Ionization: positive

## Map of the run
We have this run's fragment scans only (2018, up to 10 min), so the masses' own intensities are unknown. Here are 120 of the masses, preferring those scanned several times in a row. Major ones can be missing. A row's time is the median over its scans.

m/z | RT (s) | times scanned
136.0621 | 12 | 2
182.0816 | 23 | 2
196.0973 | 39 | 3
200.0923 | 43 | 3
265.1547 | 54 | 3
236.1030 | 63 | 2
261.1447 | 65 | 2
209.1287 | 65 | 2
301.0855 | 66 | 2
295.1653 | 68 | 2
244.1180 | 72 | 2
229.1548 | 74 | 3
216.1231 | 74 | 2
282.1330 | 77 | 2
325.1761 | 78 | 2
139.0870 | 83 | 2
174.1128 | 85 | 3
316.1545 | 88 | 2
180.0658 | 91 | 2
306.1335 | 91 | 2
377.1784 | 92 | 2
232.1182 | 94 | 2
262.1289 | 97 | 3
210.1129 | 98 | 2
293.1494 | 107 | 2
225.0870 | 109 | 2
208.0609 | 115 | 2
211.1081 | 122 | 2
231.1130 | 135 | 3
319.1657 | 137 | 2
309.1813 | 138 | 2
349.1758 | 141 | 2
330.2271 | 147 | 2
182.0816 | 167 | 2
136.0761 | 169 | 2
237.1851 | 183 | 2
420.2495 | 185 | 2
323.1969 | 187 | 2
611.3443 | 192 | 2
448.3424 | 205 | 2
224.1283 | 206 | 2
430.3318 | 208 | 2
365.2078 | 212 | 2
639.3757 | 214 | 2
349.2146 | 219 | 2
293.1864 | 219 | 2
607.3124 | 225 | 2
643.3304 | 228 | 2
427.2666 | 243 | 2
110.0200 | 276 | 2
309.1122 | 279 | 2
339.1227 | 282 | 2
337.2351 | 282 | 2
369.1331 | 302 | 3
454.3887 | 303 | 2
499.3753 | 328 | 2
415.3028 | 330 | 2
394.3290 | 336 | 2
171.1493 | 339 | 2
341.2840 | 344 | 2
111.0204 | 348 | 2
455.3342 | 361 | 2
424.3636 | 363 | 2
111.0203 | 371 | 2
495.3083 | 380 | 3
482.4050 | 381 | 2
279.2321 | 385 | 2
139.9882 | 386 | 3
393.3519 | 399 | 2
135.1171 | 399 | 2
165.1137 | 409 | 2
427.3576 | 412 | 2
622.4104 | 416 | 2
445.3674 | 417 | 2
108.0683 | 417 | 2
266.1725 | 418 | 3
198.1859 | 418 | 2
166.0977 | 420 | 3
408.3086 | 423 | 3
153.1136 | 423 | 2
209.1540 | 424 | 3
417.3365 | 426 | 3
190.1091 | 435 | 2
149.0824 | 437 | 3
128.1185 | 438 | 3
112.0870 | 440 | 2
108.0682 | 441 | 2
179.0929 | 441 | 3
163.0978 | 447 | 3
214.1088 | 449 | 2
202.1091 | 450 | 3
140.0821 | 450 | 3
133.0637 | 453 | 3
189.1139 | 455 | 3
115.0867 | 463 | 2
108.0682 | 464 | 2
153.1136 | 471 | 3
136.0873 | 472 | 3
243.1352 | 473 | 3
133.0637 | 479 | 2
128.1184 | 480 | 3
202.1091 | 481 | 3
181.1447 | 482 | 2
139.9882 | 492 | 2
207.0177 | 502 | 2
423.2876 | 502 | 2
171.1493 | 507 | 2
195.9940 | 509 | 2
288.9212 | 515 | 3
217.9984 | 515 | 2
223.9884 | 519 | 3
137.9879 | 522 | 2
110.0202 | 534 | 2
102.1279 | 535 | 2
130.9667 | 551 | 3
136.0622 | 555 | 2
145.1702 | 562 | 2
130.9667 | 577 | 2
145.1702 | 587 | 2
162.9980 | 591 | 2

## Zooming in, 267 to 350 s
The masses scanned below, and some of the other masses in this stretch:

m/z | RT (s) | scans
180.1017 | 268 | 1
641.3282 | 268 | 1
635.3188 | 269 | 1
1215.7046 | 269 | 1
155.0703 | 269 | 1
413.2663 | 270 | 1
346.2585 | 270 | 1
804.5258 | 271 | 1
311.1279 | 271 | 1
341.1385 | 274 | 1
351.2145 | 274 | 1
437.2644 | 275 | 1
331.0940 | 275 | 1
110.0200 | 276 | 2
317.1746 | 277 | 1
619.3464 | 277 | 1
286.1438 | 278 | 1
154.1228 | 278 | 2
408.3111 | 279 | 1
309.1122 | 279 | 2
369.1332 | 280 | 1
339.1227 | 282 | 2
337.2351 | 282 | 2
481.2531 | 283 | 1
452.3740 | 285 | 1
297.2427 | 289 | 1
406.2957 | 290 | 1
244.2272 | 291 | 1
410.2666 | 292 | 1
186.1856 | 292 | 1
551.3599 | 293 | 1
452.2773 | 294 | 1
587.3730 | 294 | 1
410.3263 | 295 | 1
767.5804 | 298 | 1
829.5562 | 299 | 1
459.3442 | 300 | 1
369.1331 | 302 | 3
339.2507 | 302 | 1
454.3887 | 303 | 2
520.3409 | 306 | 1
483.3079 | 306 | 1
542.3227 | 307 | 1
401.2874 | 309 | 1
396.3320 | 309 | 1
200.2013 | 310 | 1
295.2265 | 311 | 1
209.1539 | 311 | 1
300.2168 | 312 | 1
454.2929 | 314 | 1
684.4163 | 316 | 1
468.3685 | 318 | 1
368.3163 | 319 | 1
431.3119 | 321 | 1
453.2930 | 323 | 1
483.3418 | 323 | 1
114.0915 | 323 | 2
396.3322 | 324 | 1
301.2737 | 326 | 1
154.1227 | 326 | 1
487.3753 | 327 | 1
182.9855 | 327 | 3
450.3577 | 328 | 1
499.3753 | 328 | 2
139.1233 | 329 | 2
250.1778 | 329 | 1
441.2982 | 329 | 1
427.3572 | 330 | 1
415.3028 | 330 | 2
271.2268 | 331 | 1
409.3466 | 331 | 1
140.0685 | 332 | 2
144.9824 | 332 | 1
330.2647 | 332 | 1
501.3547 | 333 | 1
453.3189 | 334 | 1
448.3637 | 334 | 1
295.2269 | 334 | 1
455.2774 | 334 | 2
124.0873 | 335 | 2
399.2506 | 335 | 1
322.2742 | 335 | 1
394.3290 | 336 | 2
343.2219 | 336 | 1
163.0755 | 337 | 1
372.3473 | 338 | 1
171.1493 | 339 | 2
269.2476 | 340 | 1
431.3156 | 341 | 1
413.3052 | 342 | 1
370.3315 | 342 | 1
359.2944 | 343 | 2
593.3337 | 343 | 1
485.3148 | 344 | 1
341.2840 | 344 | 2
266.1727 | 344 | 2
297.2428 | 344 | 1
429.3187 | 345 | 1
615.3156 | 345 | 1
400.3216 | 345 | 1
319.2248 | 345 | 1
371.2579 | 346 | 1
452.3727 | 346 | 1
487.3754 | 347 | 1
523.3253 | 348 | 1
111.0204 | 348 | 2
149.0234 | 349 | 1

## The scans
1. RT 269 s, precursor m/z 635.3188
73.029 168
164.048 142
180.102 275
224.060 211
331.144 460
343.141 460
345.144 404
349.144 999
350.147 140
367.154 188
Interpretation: Low-mass fragments fit 73.029 C3H5O2+.

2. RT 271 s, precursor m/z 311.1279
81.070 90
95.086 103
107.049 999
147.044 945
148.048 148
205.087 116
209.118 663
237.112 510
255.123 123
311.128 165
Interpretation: [M+H]+ of C19H18O4; a weak lead is 5-hydroxy-1,7-bis(4-hydroxyphenyl)hepta-4,6-dien-3-one, O=C(C=C(O)C=Cc1ccc(O)cc1)CCc1ccc(O)cc1 or something close to it. Estimated probability 0.50.
Candidates for C19H18O4 [M+H]+, with the chance of each:
- 5-hydroxy-1,7-bis(4-hydroxyphenyl)hepta-4,6-dien-3-one, O=C(C=C(O)C=Cc1ccc(O)cc1)CCc1ccc(O)cc1, p=0.40
- something else, p=0.60
Fragment ions:
- m/z 311.128 C19H19O4+ (precursor)
- m/z 205.087 C12H13O3+
- m/z 147.044 C9H7O2+
- m/z 107.049 C7H7O+
- m/z 95.086 C7H11+
- m/z 81.070 C6H9+

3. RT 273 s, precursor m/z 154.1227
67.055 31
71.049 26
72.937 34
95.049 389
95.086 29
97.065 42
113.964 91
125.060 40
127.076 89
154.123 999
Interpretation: The ion is C9H16NO+. Estimated probability 1.00.
Fragment ions:
- m/z 154.123 C9H16NO+ (precursor)
- m/z 97.065 C6H9O+
- m/z 95.086 C7H11+
- m/z 95.049 C6H7O+
- m/z 71.049 C4H7O+
- m/z 67.055 C5H7+

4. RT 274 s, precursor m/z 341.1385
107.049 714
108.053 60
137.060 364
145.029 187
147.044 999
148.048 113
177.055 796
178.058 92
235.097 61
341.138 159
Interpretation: [M+H]+ of C20H20O5; best candidate, uncertain: COc1cc(C=CC(=O)CC(=O)CCc2ccc(O)cc2)ccc1O. Estimated probability 0.54.
Candidates for C20H20O5 [M+H]+, with the chance of each:
- COc1cc(C=CC(=O)CC(=O)CCc2ccc(O)cc2)ccc1O, p=0.54
- something else, p=0.46
Fragment ions:
- m/z 341.138 C20H21O5+ (precursor)
- m/z 235.097 C13H15O4+
- m/z 177.055 C10H9O3+
- m/z 147.044 C9H7O2+
- m/z 145.029 C9H5O2+
- m/z 137.060 C8H9O2+
- m/z 107.049 C7H7O+

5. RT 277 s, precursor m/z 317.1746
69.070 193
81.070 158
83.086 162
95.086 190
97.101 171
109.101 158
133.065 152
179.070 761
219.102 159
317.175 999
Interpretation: The ion is C19H25O4+. Estimated probability 0.99.
Fragment ions:
- m/z 317.175 C19H25O4+ (precursor)
- m/z 219.102 C13H15O3+
- m/z 179.070 C10H11O3+
- m/z 133.065 C9H9O+
- m/z 109.101 C8H13+
- m/z 97.101 C7H13+
- m/z 95.086 C7H11+
- m/z 83.086 C6H11+
- m/z 81.070 C6H9+
- m/z 69.070 C5H9+

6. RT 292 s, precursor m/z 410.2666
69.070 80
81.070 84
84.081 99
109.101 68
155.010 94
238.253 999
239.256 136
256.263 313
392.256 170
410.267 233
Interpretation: [M+H]+ of LPE O-14:1, C19H40NO6P. Estimated probability 0.91.
Fragment ions:
- m/z 410.267 C19H41NO6P+ (precursor)
- m/z 392.256 C19H39NO5P+
- m/z 256.263 C16H34NO+
- m/z 238.253 C16H32N+
- m/z 155.010 C3H8O5P+
- m/z 109.101 C8H13+
- m/z 84.081 C5H10N+
- m/z 81.070 C6H9+
- m/z 69.070 C5H9+

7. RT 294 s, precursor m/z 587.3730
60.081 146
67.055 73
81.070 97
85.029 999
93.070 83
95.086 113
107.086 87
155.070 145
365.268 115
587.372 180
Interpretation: Low-mass fragments fit 155.070 C8H11O3+, 107.086 C8H11+, 95.086 C7H11+, 93.070 C7H9+, 85.029 C4H5O2+, 81.070 C6H9+, 67.055 C5H7+, 60.081 C3H10N+. Commonly read as 85.029 (the acylcarnitine marker), though other structures fit.

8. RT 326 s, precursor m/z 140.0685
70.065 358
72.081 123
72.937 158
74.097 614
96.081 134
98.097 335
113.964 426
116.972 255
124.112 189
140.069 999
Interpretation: Low-mass fragments fit 72.081 C4H10N+, 70.065 C4H8N+. Commonly read as 70.065 (proline immonium), though other structures fit.

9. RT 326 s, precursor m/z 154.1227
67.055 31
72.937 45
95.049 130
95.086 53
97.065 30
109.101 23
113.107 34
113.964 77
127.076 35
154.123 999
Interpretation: Tentative composition C9H16NO+. Estimated probability 0.59.
Fragment ions:
- m/z 154.123 C9H16NO+ (precursor)
- m/z 109.101 C8H13+
- m/z 97.065 C6H9O+
- m/z 95.086 C7H11+
- m/z 95.049 C6H7O+
- m/z 67.055 C5H7+

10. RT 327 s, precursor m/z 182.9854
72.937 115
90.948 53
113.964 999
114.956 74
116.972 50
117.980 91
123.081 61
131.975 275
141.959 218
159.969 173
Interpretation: Likely inorganic or metal-containing ion. Estimated probability 0.80.

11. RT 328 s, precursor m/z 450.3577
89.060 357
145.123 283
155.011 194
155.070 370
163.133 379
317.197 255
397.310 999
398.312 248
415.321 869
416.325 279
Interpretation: Ion C27H48NO4+, likely [M+NH4]+ of C27H44O4; structure open. Estimated probability 0.76. Class: Steroids and steroid derivatives.
Fragment ions:
- m/z 415.321 C27H43O3+
- m/z 397.310 C27H41O2+
- m/z 163.133 C8H19O3+
- m/z 155.070 C8H11O3+
- m/z 145.123 C8H17O2+

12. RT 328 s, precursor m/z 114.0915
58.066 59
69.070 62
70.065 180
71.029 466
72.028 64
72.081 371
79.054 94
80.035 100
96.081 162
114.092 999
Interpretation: Ion C6H12NO+, likely [M+H]+ of C6H11NO; structure open. Estimated probability 0.73.
Fragment ions:
- m/z 114.092 C6H12NO+ (precursor)
- m/z 96.081 C6H10N+
- m/z 79.054 C6H7+
- m/z 72.081 C4H10N+
- m/z 70.065 C4H8N+
- m/z 69.070 C5H9+
- m/z 58.066 C3H8N+

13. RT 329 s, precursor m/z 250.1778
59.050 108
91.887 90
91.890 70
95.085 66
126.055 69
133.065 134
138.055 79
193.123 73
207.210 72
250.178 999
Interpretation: The ion is C13H25NNaO2+. Another ion of the same compound would help confirm this.

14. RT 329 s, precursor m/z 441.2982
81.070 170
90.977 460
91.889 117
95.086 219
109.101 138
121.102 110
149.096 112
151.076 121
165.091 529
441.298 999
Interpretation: Tentative composition C26H42NaO4+. Estimated probability 0.51.
Candidates for C26H42O4 [M+Na]+, with the chance of each:
- 11'-Carboxy-alpha-chromanol, Cc1c(C)c2c(c(C)c1O)CCC(C)(CCCC(C)CCCC(C)CCC(=O)O)O2, p=0.29
- Cc1c(C)c2c(c(C)c1OCOCO)CCC(C)(C=CCC(C)CCCC(C)C)O2, p=0.11
- something else, p=0.60
Fragment ions:
- m/z 441.298 C26H42NaO4+ (precursor)
- m/z 165.091 C10H13O2+
- m/z 151.076 C9H11O2+
- m/z 149.096 C10H13O+
- m/z 121.102 C9H13+
- m/z 109.101 C8H13+
- m/z 95.086 C7H11+
- m/z 81.070 C6H9+

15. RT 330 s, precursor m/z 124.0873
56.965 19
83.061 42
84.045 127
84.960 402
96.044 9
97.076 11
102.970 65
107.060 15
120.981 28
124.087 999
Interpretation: Tentative composition C6H10N3+. The call may need more than this one scan.

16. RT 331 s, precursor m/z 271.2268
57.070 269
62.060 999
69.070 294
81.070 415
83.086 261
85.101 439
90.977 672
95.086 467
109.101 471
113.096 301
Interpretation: Ion C16H31O3+, likely [M+H]+ of C16H30O3; structure open. Estimated probability 0.82.
Fragment ions:
- m/z 113.096 C7H13O+
- m/z 109.101 C8H13+
- m/z 95.086 C7H11+
- m/z 85.101 C6H13+
- m/z 83.086 C6H11+
- m/z 81.070 C6H9+
- m/z 69.070 C5H9+
- m/z 57.070 C4H9+

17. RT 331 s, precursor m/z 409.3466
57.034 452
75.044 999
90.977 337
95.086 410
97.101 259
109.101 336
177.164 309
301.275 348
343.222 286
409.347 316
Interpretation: Low-mass fragments fit 109.101 C8H13+, 97.101 C7H13+, 95.086 C7H11+, 75.044 C3H7O2+, 57.034 C3H5O+.

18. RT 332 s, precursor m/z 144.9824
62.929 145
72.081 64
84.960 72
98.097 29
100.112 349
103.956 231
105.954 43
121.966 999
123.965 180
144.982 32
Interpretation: Likely inorganic or metal-containing ion. Estimated probability 0.80.

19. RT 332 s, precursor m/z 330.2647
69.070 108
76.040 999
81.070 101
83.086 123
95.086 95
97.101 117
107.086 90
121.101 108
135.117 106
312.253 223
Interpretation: [M+H]+ of 3-hydroxyhexadecanoyl glycine (C18H35NO4); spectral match. C(CCCC)CCCCCCCCC(O)CC(=O)NCC(=O)O The spectrum does not place double bonds or branches.
Fragment ions:
- m/z 312.253 C18H34NO3+
- m/z 135.117 C10H15+
- m/z 121.101 C9H13+
- m/z 107.086 C8H11+
- m/z 97.101 C7H13+
- m/z 95.086 C7H11+
- m/z 83.086 C6H11+
- m/z 81.070 C6H9+
- m/z 76.040 C2H6NO2+
- m/z 69.070 C5H9+

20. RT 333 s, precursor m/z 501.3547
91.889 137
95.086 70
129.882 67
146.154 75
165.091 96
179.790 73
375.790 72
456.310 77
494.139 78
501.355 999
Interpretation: The ion is C29H50NaO5+. Another ion of the same compound would help confirm this.

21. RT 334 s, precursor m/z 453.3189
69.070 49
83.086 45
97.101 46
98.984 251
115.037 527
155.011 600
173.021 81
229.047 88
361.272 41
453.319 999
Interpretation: Ion C24H46NaO6+, likely [M+Na]+ of C24H46O6; structure open. Estimated probability 0.74.
Fragment ions:
- m/z 453.319 C24H46NaO6+ (precursor)
- m/z 361.272 C21H38NaO3+
- m/z 115.037 C3H8NaO3+
- m/z 97.101 C7H13+
- m/z 83.086 C6H11+
- m/z 69.070 C5H9+

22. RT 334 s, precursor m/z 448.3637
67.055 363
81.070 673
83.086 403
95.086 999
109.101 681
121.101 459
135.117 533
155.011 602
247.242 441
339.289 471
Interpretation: Elutes with scan 21, and together they fit one molecule, C24H46O6, as [M+Na]+ there and [M+NH4]+ here. [M+NH4]+ of C24H46O6; a weak lead is Diglyceryl monooleate, CCCCCCCCC=CCCCCCCCC(=O)OCC(O)COCC(O)CO or something close to it. Estimated probability 0.51. Class: Glycerolipids.
Candidates for C24H46O6 [M+NH4]+, with the chance of each:
- Diglyceryl monooleate, CCCCCCCCC=CCCCCCCCC(=O)OCC(O)COCC(O)CO, p=0.28
- [2-(2,3-dihydroxypropoxy)-3-hydroxypropyl] octadec-9-enoate, CCCCCCCCC=CCCCCCCCC(=O)OCC(CO)OCC(O)CO, p=0.09
- CCCCCCCCC=CCCCCCCCC(=O)OC(CO)COCC(O)CO, p=0.06
- something else, p=0.57
Fragment ions:
- m/z 339.289 C21H39O3+
- m/z 135.117 C10H15+
- m/z 121.101 C9H13+
- m/z 109.101 C8H13+
- m/z 95.086 C7H11+
- m/z 83.086 C6H11+
- m/z 81.070 C6H9+
- m/z 67.055 C5H7+

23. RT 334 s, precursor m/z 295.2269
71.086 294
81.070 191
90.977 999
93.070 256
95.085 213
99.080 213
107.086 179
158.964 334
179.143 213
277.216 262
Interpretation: Ion C18H31O3+, likely [M+H]+ of C18H30O3; structure open. Estimated probability 0.83.
Fragment ions:
- m/z 277.216 C18H29O2+
- m/z 179.143 C12H19O+
- m/z 107.086 C8H11+
- m/z 99.080 C6H11O+
- m/z 95.085 C7H11+
- m/z 93.070 C7H9+
- m/z 81.070 C6H9+
- m/z 71.086 C5H11+

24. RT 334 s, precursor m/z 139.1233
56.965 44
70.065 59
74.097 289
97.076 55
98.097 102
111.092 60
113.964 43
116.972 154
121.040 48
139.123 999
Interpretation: Tentative composition C8H15N2+. A better scan would help confirm this. Estimated probability 0.72.
Fragment ions:
- m/z 139.123 C8H15N2+ (precursor)
- m/z 111.092 C6H11N2+
- m/z 98.097 C6H12N+
- m/z 97.076 C5H9N2+
- m/z 74.097 C4H12N+
- m/z 70.065 C4H8N+

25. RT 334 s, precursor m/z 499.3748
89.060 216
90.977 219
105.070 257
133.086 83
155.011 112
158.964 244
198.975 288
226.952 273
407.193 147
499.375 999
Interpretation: Low-mass fragments fit 133.086 C6H13O3+, 105.070 C8H9+, 89.060 C4H9O2+. Commonly read as 133.086 (polyethylene glycol unit), 89.060 (polyethylene glycol unit), though other structures fit.

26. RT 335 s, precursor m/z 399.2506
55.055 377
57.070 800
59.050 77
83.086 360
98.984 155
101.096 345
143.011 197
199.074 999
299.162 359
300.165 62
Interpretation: Best structure, with high confidence: Tri(butoxyethyl)phosphate, CCCCOCCOP(=O)(OCCOCCCC)OCCOCCCC (C18H39O7P, [M+H]+). Estimated probability 0.96. Class: Organic phosphoric acids and derivatives.
Candidates for C18H39O7P [M+H]+, with the chance of each:
- Tri(butoxyethyl)phosphate, CCCCOCCOP(=O)(OCCOCCCC)OCCOCCCC, p=0.96
- something else, p=0.04
Fragment ions:
- m/z 299.162 C12H28O6P+ from *OP(=O)(OCCOCCCC)OCCOCCCC
- m/z 199.074 C6H16O5P+
- m/z 143.011 C2H8O5P+
- m/z 101.096 C6H13O+ from *CCOCCCC
- m/z 98.984 H4O4P+
- m/z 83.086 C6H11+
- m/z 59.050 C3H7O+
- m/z 57.070 C4H9+ from *CCCC
- m/z 55.055 C4H7+

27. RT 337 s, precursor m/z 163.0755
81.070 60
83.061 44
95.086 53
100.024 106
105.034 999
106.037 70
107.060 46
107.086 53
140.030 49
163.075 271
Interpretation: The ion is C10H11O2+. Estimated probability 0.94.
Fragment ions:
- m/z 163.075 C10H11O2+ (precursor)
- m/z 107.086 C8H11+
- m/z 105.034 C7H5O+
- m/z 81.070 C6H9+

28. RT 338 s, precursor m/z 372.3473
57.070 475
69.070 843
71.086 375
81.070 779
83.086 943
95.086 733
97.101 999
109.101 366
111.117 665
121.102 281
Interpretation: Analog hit: FA 22:1 amide | [M+H]+ | delta +34.0055 | +H2O2. Ion C22H46NO3+, neutral C22H45NO3. Treat the relationship as a lead only.
Fragment ions:
- m/z 121.102 C9H13+
- m/z 111.117 C8H15+
- m/z 109.101 C8H13+
- m/z 97.101 C7H13+
- m/z 95.086 C7H11+
- m/z 83.086 C6H11+
- m/z 81.070 C6H9+
- m/z 71.086 C5H11+
- m/z 69.070 C5H9+
- m/z 57.070 C4H9+

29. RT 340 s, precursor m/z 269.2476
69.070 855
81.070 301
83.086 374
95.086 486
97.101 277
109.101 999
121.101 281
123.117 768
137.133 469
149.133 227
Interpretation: Ion C17H33O2+, likely [M+H]+ of C17H32O2; structure open. Estimated probability 0.86.
Candidates for C17H32O2 [M+H]+, with the chance of each:
- CC(O)CC1C(C)(O)CCC2C(C)(C)CCCC21C, p=0.16
- something else, p=0.84
Fragment ions:
- m/z 137.133 C10H17+
- m/z 123.117 C9H15+
- m/z 121.101 C9H13+
- m/z 109.101 C8H13+
- m/z 97.101 C7H13+
- m/z 95.086 C7H11+
- m/z 83.086 C6H11+
- m/z 81.070 C6H9+
- m/z 69.070 C5H9+

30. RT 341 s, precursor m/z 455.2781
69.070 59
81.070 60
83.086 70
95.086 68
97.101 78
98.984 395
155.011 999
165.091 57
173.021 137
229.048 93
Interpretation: Ion C21H44O8P+, likely [M+H]+ of C21H43O8P; structure open. Estimated probability 0.95.
Fragment ions:
- m/z 229.048 C6H14O7P+
- m/z 173.021 C3H10O6P+
- m/z 165.091 C10H13O2+
- m/z 155.011 C3H8O5P+
- m/z 98.984 H4O4P+
- m/z 97.101 C7H13+
- m/z 95.086 C7H11+
- m/z 83.086 C6H11+
- m/z 81.070 C6H9+
- m/z 69.070 C5H9+

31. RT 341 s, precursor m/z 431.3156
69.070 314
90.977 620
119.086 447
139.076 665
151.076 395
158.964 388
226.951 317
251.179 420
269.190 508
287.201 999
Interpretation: Likely Ruscogenin, CC1CCC2(OC1)OC1CC3C4CC=C5CC(O)CC(O)C5(C)C4CCC3(C)C1C2C or a close isomer (C27H42O4, [M+H]+). Estimated probability 0.75.
Candidates for C27H42O4 [M+H]+, with the chance of each:
- Ruscogenin, CC1CCC2(OC1)OC1CC3C4CC=C5CC(O)CC(O)C5(C)C4CCC3(C)C1C2C, p=0.17
- Yuccagenin, CC1CCC2(OC1)OC1CC3C4CC=C5CC(O)C(O)CC5(C)C4CCC3(C)C1C2C, p=0.15
- something else, p=0.68
Fragment ions:
- m/z 287.201 C19H27O2+
- m/z 269.190 C19H25O+
- m/z 151.076 C9H11O2+
- m/z 139.076 C8H11O2+
- m/z 119.086 C9H11+
- m/z 69.070 C5H9+

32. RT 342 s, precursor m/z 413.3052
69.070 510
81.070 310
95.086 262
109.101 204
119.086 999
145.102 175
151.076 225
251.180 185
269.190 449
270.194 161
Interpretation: Appears at about the same time as scan 31, and the two masses fit one molecule, C27H42O4, as [M+H]+ there and [M+H-H2O]+ here. The ion is then C27H41O3+.
Candidates for C27H40O3 [M+H]+, with the chance of each:
- CC1CCC2(OC1)OC1CC3C4=CC(=O)C5CCCCC5(C)C4CCC3(C)C1C2C, p=0.06
- CC1CCC2(OC1)OC1CC3C4CC=C5CC(=O)CCC5(C)C4CCC3(C)C1C2C, p=0.05
- something else, p=0.89
Fragment ions:
- m/z 269.190 C19H25O+
- m/z 251.180 C19H23+
- m/z 151.076 C9H11O2+
- m/z 145.102 C11H13+
- m/z 119.086 C9H11+
- m/z 109.101 C8H13+
- m/z 95.086 C7H11+
- m/z 81.070 C6H9+
- m/z 69.070 C5H9+

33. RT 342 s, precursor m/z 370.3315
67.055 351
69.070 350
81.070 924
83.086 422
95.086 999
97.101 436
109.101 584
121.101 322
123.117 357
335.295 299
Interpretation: Ion C22H44NO3+, likely [M+H]+ of C22H43NO3; structure open. Estimated probability 0.79.
Fragment ions:
- m/z 335.295 C22H39O2+
- m/z 123.117 C9H15+
- m/z 121.101 C9H13+
- m/z 109.101 C8H13+
- m/z 97.101 C7H13+
- m/z 95.086 C7H11+
- m/z 83.086 C6H11+
- m/z 81.070 C6H9+
- m/z 69.070 C5H9+
- m/z 67.055 C5H7+

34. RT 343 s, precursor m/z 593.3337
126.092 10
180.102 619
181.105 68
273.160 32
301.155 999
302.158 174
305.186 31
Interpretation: The ion is C33H45N4O6+. Estimated probability 1.00.
Fragment ions:
- m/z 301.155 C17H21N2O3+
- m/z 180.102 C10H14NO2+

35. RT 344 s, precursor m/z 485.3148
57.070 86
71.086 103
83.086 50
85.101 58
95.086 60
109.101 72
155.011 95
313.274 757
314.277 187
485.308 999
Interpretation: Low-mass fragments fit 109.101 C8H13+, 95.086 C7H11+, 85.101 C6H13+, 83.086 C6H11+, 71.086 C5H11+, 57.070 C4H9+.

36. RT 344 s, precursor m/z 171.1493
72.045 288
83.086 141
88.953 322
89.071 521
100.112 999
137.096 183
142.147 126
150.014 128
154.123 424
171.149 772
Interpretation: Ion C9H19N2O+, likely [M+H]+ of C9H18N2O; structure open. Estimated probability 0.83.
Fragment ions:
- m/z 171.149 C9H19N2O+ (precursor)
- m/z 154.123 C9H16NO+
- m/z 100.112 C6H14N+
- m/z 89.071 C3H9N2O+
- m/z 83.086 C6H11+
- m/z 72.045 C3H6NO+

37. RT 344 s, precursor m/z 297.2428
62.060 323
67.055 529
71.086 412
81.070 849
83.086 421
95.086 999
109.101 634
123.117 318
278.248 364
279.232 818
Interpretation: The ion is C18H33O3+. Estimated probability 1.00.
Fragment ions:
- m/z 279.232 C18H31O2+
- m/z 123.117 C9H15+
- m/z 109.101 C8H13+
- m/z 95.086 C7H11+
- m/z 83.086 C6H11+
- m/z 81.070 C6H9+
- m/z 71.086 C5H11+
- m/z 67.055 C5H7+

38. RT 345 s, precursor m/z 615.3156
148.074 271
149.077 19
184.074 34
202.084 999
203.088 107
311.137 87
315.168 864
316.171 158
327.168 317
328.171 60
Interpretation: Ion C33H44N4NaO6+, likely [M+Na]+ of C33H44N4O6; structure open. Estimated probability 0.97.
Candidates for C33H44N4O6 [M+Na]+, with the chance of each:
- C=CC1=C(C)C(Cc2[nH]c(CC3=C(CCC(=O)O)C(C)C(=CC4NC(=O)C(C)C4CC)N3)c(CCC(=O)O)c2C)NC1=O, p=0.14
- something else, p=0.86
Fragment ions:
- m/z 311.137 C16H20N2NaO3+
- m/z 202.084 C10H13NNaO2+
- m/z 148.074 C7H11NNaO+

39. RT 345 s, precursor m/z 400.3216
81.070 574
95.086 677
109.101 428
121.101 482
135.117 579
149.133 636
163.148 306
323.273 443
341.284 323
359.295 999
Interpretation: The ion is C26H42NO2+. Estimated probability 0.97.
Fragment ions:
- m/z 359.295 C24H39O2+
- m/z 341.284 C24H37O+
- m/z 323.273 C24H35+
- m/z 163.148 C12H19+
- m/z 149.133 C11H17+
- m/z 135.117 C10H15+
- m/z 121.101 C9H13+
- m/z 109.101 C8H13+
- m/z 95.086 C7H11+
- m/z 81.070 C6H9+

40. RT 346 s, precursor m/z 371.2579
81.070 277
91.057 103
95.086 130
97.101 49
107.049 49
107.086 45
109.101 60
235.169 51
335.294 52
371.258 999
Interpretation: The ion is C24H35O3+. Estimated probability 1.00. Class: Steroids and steroid derivatives.
Candidates for C24H34O3 [M+H]+, with the chance of each:
- CC(CCC(=O)O)C1CCC2C3C(=O)C=C4C=CCCC4(C)C3CCC12C (in silico), p=0.11
- CC12CCC(O)CC1=CC(=O)C1C2CCC2(C)C1CC(O)C2C1=CCCC1, p=0.10
- CC(CCC(=O)O)C1CCC2C3=CC=C4CC(=O)CCC4(C)C3CCC21C, p=0.06
- something else, p=0.73
Fragment ions:
- m/z 371.258 C24H35O3+ (precursor)
- m/z 235.169 C15H23O2+
- m/z 109.101 C8H13+
- m/z 107.086 C8H11+
- m/z 107.049 C7H7O+
- m/z 97.101 C7H13+
- m/z 95.086 C7H11+
- m/z 81.070 C6H9+

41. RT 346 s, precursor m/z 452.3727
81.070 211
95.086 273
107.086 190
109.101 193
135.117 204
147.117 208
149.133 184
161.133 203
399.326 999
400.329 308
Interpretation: Ion C27H50NO4+, likely [M+NH4]+ of C27H46O4; structure open. Estimated probability 0.93. Class: Steroids and steroid derivatives.
Candidates for C27H46O4 [M+NH4]+, with the chance of each:
- 3beta,7beta-Dihydroxy-5beta-cholestan-26-oic acid, CC(CCCC(C)C1CCC2C3C(O)CC4CC(O)CCC4(C)C3CCC12C)C(=O)O, p=0.29
- 3beta,12alpha-Dihydroxy-5beta-cholestan-26-oic acid, CC(CCCC(C)C1CCC2C3CCC4CC(O)CCC4(C)C3CC(O)C12C)C(=O)O, p=0.10
- something else, p=0.61
Fragment ions:
- m/z 399.326 C27H43O2+
- m/z 161.133 C12H17+
- m/z 149.133 C11H17+
- m/z 147.117 C11H15+
- m/z 135.117 C10H15+
- m/z 109.101 C8H13+
- m/z 107.086 C8H11+
- m/z 95.086 C7H11+
- m/z 81.070 C6H9+

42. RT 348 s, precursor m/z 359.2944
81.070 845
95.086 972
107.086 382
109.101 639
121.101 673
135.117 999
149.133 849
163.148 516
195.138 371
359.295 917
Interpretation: The ion is C24H39O2+. Estimated probability 1.00. Class: Steroids and steroid derivatives.
Fragment ions:
- m/z 359.295 C24H39O2+ (precursor)
- m/z 195.138 C12H19O2+
- m/z 163.148 C12H19+
- m/z 149.133 C11H17+
- m/z 135.117 C10H15+
- m/z 121.101 C9H13+
- m/z 109.101 C8H13+
- m/z 107.086 C8H11+
- m/z 95.086 C7H11+
- m/z 81.070 C6H9+

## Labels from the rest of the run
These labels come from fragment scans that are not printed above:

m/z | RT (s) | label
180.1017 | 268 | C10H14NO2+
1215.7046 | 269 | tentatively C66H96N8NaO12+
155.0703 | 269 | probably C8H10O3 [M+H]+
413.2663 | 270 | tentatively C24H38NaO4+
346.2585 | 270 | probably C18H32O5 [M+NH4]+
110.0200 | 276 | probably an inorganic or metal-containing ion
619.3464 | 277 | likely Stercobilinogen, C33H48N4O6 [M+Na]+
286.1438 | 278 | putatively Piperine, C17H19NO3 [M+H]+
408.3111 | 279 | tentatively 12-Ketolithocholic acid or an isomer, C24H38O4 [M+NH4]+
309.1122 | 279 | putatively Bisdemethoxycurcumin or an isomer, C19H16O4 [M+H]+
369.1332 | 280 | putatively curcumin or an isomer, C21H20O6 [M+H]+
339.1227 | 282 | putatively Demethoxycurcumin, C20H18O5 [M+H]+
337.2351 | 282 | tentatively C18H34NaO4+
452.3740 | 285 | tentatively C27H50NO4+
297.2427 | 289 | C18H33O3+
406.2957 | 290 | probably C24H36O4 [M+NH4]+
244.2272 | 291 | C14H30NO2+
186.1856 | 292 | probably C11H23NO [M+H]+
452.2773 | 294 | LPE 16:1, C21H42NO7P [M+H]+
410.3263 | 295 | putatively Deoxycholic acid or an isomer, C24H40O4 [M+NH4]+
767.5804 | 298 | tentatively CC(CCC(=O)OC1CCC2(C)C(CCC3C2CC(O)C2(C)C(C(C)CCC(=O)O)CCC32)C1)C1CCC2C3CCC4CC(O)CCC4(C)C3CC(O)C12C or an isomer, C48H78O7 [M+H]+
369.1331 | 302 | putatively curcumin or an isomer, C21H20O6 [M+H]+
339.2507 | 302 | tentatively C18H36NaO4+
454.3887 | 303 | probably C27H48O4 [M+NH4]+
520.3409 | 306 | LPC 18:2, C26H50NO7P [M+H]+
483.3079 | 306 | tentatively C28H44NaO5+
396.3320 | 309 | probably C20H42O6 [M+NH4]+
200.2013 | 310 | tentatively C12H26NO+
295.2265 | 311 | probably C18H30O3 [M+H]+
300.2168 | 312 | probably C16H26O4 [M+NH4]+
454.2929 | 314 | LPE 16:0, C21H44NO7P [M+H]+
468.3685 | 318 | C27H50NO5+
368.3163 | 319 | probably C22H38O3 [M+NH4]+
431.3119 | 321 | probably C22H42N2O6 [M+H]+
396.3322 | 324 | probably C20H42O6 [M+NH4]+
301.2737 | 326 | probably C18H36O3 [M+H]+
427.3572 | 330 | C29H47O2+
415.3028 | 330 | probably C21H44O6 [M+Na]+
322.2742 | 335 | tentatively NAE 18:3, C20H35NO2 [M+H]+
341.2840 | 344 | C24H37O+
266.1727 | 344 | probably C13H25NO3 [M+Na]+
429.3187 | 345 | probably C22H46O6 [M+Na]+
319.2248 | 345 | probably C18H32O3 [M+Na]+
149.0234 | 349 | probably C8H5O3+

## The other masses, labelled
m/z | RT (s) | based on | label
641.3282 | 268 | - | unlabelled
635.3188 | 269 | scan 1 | unlabelled
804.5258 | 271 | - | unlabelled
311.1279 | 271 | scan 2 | tentatively 5-hydroxy-1,7-bis(4-hydroxyphenyl)hepta-4,6-dien-3-one or an isomer, C19H18O4 [M+H]+
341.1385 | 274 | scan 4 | tentatively COc1cc(C=CC(=O)CC(=O)CCc2ccc(O)cc2)ccc1O, C20H20O5 [M+H]+
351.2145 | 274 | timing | probably [M+Na]+ of the molecule that gives 346.2585 (C18H32O5)
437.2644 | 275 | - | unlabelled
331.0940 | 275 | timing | probably [M+Na]+ of the molecule that gives 309.1122 (putatively Bisdemethoxycurcumin or an isomer)
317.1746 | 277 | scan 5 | C19H25O4+
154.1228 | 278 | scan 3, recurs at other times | C9H16NO+ (perhaps background, or a peak's tail)
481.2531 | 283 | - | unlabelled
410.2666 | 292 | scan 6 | LPE O-14:1, C19H40NO6P [M+H]+
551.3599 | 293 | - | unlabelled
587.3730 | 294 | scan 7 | unlabelled
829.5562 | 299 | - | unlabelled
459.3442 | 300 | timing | probably [M+Na]+ of the molecule that gives 454.3887 (C27H48O4)
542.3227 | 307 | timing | probably [M+Na]+ of the molecule that gives 520.3409 (LPC 18:2)
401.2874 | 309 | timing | probably [M+Na]+ of the molecule that gives 396.3320 (C20H42O6)
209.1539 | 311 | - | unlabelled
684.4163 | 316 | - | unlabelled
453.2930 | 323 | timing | probably [M+Na]+ of the molecule that gives 431.3119 (C22H42N2O6)
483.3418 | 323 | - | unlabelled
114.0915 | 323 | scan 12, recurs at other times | probably C6H11NO [M+H]+ (perhaps background, or a peak's tail)
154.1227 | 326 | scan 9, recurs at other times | tentatively C9H16NO+ (perhaps background, or a peak's tail)
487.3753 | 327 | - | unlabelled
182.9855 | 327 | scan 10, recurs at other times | probably an inorganic or metal-containing ion (perhaps background, or a peak's tail)
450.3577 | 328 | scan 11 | probably C27H44O4 [M+NH4]+
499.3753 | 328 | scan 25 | unlabelled
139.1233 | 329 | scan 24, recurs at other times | tentatively C8H15N2+ (perhaps background, or a peak's tail)
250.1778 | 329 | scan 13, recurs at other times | probably C13H25NNaO2+ (perhaps background, or a peak's tail)
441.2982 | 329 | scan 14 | tentatively C26H42NaO4+
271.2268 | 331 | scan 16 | probably C16H30O3 [M+H]+
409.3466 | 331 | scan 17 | unlabelled
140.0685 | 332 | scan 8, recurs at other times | unlabelled (perhaps background, or a peak's tail)
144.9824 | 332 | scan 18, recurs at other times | probably an inorganic or metal-containing ion (perhaps background, or a peak's tail)
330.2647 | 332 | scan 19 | putatively 3-hydroxyhexadecanoyl glycine or an isomer, C18H35NO4 [M+H]+
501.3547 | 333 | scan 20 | probably C29H50NaO5+
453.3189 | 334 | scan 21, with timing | probably [M+Na]+ of the molecule that gives 448.3637 (tentatively Diglyceryl monooleate or an isomer)
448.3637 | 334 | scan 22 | tentatively Diglyceryl monooleate or an isomer, C24H46O6 [M+NH4]+
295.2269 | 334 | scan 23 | probably C18H30O3 [M+H]+
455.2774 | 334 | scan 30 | probably C21H43O8P [M+H]+
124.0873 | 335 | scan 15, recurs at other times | tentatively C6H10N3+ (perhaps background, or a peak's tail)
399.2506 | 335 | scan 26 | Tri(butoxyethyl)phosphate, C18H39O7P [M+H]+, usually a lab contaminant
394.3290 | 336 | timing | probably [M+Na]+ of the molecule that gives 372.3473 (C22H45NO3)
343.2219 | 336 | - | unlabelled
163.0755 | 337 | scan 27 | C10H11O2+
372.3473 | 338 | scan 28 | probably C22H45NO3 [M+H]+
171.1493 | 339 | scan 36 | probably C9H18N2O [M+H]+
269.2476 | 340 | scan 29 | probably C17H32O2 [M+H]+
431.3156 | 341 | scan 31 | likely Ruscogenin or an isomer, C27H42O4 [M+H]+
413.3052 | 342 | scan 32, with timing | probably [M+H-H2O]+ of the molecule that gives 431.3156 (likely Ruscogenin or an isomer)
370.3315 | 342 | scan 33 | probably C22H43NO3 [M+H]+
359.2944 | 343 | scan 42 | C24H39O2+
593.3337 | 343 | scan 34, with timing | probably [M+H]+ of the molecule that gives 615.3156 (C33H44N4O6)
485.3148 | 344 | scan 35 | unlabelled
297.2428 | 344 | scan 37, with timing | probably [M+H]+ of the molecule that gives 319.2248 (C18H32O3)
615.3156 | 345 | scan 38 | probably C33H44N4O6 [M+Na]+
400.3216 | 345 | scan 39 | C26H42NO2+
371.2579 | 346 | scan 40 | C24H35O3+
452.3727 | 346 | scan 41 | probably C27H46O4 [M+NH4]+
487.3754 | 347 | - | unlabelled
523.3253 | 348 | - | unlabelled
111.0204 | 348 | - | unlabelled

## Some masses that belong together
- At 270 s, 2 masses probably come from one molecule, C18H32O5: 346.2585 [M+NH4]+ and 351.2145 [M+Na]+.
- At 279 s, 2 masses probably come from one molecule, putatively Bisdemethoxycurcumin or an isomer (C19H16O4): 309.1122 [M+H]+ and 331.0940 [M+Na]+.
- At 303 s, 2 masses probably come from one molecule, C27H48O4: 454.3887 [M+NH4]+ and 459.3442 [M+Na]+.
- At 306 s, 2 masses probably come from one molecule, LPC 18:2 (C26H50NO7P): 520.3409 [M+H]+ and 542.3227 [M+Na]+.
- At 309 s, 2 masses probably come from one molecule, C20H42O6: 396.3320 [M+NH4]+ and 401.2874 [M+Na]+.
- At 321 s, 2 masses probably come from one molecule, C22H42N2O6: 431.3119 [M+H]+ and 453.2930 [M+Na]+.
- At 334 s, 2 masses probably come from one molecule, tentatively Diglyceryl monooleate or an isomer (C24H46O6): 448.3637 [M+NH4]+ and 453.3189 [M+Na]+.
- At 338 s, 2 masses probably come from one molecule, C22H45NO3: 372.3473 [M+H]+ and 394.3290 [M+Na]+.
- At 341 s, 2 masses probably come from one molecule, likely Ruscogenin or an isomer (C27H42O4): 431.3156 [M+H]+ and 413.3052 [M+H-H2O]+.
- At 345 s, 2 masses probably come from one molecule, C33H44N4O6: 615.3156 [M+Na]+ and 593.3337 [M+H]+.
- At 345 s, 2 masses probably come from one molecule, C18H32O3: 319.2248 [M+Na]+ and 297.2428 [M+H]+.